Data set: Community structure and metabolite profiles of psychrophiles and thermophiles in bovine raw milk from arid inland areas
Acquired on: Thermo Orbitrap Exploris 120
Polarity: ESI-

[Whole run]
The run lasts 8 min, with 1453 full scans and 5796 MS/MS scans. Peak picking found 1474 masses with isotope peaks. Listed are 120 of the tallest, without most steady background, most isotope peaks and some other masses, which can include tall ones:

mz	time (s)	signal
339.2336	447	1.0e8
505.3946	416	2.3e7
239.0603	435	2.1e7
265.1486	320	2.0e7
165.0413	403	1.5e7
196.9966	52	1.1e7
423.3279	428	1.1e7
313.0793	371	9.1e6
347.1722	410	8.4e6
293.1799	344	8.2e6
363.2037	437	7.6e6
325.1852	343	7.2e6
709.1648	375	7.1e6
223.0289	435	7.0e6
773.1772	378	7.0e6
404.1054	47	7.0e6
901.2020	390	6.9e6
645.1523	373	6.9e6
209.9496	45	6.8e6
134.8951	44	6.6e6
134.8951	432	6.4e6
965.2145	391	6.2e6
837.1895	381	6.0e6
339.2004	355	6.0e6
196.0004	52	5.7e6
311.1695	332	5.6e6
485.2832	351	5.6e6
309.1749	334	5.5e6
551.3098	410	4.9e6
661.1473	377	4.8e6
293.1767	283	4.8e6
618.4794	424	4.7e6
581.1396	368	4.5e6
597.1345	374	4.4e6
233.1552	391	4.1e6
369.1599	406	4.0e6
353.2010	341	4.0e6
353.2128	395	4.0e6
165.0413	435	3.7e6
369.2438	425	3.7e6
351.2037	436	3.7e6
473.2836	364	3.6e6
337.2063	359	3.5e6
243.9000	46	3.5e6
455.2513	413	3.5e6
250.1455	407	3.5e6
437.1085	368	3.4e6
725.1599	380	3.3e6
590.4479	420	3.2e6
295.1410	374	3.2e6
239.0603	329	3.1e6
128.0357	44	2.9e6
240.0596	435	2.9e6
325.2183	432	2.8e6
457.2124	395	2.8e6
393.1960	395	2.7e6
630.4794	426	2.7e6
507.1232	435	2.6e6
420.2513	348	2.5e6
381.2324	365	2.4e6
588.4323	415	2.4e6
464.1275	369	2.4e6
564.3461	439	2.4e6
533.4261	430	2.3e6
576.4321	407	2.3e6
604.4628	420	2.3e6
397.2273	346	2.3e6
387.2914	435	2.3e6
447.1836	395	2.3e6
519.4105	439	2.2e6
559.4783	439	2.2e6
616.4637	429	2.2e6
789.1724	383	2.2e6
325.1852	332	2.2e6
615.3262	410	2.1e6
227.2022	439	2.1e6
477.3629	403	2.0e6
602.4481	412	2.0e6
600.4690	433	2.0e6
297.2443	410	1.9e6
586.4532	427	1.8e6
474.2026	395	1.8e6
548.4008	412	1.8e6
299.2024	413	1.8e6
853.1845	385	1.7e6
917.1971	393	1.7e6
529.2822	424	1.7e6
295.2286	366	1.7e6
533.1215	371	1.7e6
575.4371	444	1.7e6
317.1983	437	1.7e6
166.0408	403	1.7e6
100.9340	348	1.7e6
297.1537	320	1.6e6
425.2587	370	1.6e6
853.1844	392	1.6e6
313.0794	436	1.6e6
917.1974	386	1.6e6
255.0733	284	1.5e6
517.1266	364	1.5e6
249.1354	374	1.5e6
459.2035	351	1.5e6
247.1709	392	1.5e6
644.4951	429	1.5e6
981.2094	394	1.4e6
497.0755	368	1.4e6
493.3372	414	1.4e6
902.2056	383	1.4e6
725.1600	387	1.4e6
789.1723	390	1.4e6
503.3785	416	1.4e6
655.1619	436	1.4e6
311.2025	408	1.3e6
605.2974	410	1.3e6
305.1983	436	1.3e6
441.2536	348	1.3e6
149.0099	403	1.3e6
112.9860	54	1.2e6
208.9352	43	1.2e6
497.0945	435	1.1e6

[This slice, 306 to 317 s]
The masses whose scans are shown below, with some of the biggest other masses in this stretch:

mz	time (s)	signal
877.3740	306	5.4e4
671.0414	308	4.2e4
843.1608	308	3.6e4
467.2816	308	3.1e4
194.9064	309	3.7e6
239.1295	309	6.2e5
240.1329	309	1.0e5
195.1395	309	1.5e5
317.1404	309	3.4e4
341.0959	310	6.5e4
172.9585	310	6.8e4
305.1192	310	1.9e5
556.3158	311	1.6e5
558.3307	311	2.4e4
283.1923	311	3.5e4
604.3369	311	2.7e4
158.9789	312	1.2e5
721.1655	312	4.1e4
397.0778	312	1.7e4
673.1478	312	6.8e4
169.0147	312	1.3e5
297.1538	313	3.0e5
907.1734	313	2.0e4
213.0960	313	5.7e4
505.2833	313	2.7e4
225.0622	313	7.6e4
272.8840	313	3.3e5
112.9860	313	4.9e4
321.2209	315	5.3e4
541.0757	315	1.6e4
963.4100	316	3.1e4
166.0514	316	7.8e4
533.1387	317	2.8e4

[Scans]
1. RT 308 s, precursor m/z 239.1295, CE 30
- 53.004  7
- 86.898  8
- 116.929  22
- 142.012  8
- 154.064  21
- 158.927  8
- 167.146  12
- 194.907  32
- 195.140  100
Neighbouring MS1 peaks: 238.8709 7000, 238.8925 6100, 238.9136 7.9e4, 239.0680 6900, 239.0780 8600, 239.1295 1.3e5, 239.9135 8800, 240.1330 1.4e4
Likely formula C13H20O4 ([M-H]-, ion C13H19O4-). This scan alone may not settle the call.
Peak assignments:
195.140 C12H19O2- (CO2 lost)
154.064 C8H10O3-•
53.004 C3HO-

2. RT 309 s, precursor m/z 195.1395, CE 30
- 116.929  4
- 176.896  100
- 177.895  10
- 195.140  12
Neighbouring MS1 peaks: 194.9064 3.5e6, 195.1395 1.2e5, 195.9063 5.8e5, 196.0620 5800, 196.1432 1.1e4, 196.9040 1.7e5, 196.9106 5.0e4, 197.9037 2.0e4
Ion formula C12H19O2-; adduct and structure open. Possibly formed in the source. The spectrum may be mixed.

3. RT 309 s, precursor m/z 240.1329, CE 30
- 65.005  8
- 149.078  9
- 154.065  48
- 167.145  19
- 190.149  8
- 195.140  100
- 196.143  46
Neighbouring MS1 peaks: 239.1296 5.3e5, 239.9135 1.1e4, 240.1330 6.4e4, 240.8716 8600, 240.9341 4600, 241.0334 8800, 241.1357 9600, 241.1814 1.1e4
Likely formula C13H20O4 ([M-H]-, ion C13H19O4-). What was isolated is the M+1 isotope of that ion.

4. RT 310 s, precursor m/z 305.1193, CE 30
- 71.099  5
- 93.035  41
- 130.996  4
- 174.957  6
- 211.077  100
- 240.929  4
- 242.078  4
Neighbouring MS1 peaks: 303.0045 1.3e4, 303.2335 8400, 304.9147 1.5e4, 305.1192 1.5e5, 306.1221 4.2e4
Best ion formula, uncertain: C20H17O3-.
Peak assignments:
211.077 C14H11O2- (C6H6O lost)
93.035 C6H5O-

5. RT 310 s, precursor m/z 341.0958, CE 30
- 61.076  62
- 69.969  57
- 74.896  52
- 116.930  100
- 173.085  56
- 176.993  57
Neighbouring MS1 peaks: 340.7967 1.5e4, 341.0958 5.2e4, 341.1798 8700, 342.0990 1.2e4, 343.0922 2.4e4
Best ion formula, uncertain: C20H18ClO3-. Another ion of the same compound would help confirm this. Some main peaks are unassigned, so the spectrum may be mixed.

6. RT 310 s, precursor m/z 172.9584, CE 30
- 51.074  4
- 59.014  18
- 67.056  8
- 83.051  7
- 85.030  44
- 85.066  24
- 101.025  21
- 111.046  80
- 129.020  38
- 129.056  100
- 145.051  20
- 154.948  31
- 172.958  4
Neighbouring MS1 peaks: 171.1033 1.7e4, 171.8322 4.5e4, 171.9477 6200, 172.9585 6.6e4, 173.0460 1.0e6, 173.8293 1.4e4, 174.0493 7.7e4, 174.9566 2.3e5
Neutral losses: H2O to 154.948. No confident formula. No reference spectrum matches. The spectrum may be mixed.

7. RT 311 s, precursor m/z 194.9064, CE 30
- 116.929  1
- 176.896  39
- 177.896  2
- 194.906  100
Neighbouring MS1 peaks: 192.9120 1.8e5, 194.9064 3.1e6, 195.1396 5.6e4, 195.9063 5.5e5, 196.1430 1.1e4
Likely inorganic or metal-containing ion.

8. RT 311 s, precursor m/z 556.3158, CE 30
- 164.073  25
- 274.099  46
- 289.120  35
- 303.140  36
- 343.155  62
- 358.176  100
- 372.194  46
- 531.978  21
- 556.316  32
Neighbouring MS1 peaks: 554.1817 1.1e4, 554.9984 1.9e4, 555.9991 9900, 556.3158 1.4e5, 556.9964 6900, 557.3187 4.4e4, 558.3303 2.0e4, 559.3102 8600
Best ion formula, uncertain: C29H42N5O6-.
Candidates for C29H43N5O6 [M-H]-, with the chance of each:
CNC(C)C(=O)NC(C(=O)N1CCC2Oc3ccc(OC)c(c3)C=CNC(=O)C(CC(C)C)NC(=O)C21)C(C)C: 0.42
other: 0.58
Peak assignments:
556.316 C29H42N5O6- precursor
372.194 C20H26N3O4-
358.176 C14H24N5O6-
343.155 C20H23O5-
303.140 C21H19O2-
289.120 C15H17N2O4-
274.099 C17H12N3O-
164.073 C9H10NO2-

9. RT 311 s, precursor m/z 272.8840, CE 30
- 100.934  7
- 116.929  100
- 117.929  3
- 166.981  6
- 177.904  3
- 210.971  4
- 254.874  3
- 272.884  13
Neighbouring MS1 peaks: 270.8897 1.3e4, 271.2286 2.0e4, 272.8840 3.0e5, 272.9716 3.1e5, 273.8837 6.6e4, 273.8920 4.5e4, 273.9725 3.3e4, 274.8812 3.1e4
Likely inorganic or metal-containing ion. The spectrum may be mixed.

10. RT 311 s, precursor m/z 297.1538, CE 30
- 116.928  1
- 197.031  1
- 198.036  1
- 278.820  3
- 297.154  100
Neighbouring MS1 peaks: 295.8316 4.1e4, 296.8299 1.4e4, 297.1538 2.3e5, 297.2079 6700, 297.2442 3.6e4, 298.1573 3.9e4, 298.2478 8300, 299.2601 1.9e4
Best ion formula, uncertain: C16H25O3S-. This scan alone may not settle the call.

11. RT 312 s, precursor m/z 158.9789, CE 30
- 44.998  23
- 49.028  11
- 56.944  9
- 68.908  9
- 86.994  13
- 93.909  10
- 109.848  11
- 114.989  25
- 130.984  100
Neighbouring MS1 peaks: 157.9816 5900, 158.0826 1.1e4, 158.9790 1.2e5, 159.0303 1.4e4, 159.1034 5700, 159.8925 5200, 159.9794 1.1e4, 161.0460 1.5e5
Likely magnesium adduct ion: MgC3H3O6-.

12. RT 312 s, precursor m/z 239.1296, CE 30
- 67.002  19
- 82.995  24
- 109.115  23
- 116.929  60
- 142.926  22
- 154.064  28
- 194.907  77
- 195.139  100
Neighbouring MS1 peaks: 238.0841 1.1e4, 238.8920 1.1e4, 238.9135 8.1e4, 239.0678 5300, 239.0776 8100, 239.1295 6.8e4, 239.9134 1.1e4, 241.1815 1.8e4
Best ion formula, uncertain: C13H19O4-. Some main peaks are unassigned, so the spectrum may be mixed. The spectrum may be mixed.

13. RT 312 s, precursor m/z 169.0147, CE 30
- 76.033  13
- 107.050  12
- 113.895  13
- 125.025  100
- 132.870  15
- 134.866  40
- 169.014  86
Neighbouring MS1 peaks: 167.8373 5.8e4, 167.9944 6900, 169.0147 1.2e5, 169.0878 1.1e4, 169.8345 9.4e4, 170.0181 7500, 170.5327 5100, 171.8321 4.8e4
[M-H]- of C7H6O5; best candidate, uncertain: Gallic acid, O=C(O)c1cc(O)c(O)c(O)c1.
Candidates for C7H6O5 [M-H]-, with the chance of each:
Gallic acid, O=C(O)c1cc(O)c(O)c(O)c1: 0.51
Phloroglucinol carboxylic acid, O=C(O)c1c(O)cc(O)cc1O: 0.08
other: 0.41
Peak assignments:
169.014 C7H5O5- precursor
125.025 C6H5O3- (CO2 lost)

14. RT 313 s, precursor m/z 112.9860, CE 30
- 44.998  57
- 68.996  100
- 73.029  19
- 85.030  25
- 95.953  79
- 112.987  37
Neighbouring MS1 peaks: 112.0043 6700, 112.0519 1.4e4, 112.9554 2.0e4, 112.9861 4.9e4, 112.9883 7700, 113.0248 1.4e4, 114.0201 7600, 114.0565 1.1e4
[M-H]- of C2HF3O2; best candidate, uncertain: Trifluoroacetic acid, O=C(O)C(F)(F)F.

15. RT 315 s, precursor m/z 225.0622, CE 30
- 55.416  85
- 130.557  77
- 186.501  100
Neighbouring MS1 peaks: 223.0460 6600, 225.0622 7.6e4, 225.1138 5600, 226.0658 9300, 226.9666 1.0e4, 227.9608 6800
Ion formula C7H13O8-; adduct and structure open. This scan alone may not settle the call. Some main peaks are unassigned, so the spectrum may be mixed.

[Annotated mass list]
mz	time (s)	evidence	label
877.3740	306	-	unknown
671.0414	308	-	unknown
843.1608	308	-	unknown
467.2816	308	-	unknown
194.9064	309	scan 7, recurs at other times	probably an inorganic or metal-containing ion (perhaps background, or a peak's tail)
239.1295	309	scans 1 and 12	probably C13H20O4 [M-H]-
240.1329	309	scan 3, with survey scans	probably an isotope peak of 239.1295
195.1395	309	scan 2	probably C12H19O2- (the spectrum may be mixed)
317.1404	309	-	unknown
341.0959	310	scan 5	tentatively C20H18ClO3- (the spectrum may be mixed)
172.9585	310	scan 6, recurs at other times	unknown (perhaps background, or a peak's tail)
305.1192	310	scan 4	tentatively C20H17O3-
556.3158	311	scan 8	tentatively C29H42N5O6-
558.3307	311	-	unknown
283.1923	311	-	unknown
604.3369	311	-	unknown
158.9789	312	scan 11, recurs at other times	probably a magnesium adduct ion (perhaps background, or a peak's tail)
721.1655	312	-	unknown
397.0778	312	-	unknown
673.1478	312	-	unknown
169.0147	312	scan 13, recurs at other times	tentatively Gallic acid, C7H6O5 [M-H]- (perhaps background, or a peak's tail)
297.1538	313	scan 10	tentatively C16H25O3S-
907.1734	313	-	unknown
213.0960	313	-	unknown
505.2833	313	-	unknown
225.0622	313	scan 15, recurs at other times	probably C7H13O8- (the spectrum may be mixed) (perhaps background, or a peak's tail)
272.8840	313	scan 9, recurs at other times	probably an inorganic or metal-containing ion (perhaps background, or a peak's tail)
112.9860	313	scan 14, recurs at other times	tentatively Trifluoroacetic acid, C2HF3O2 [M-H]-, usually a lab contaminant (perhaps background, or a peak's tail)
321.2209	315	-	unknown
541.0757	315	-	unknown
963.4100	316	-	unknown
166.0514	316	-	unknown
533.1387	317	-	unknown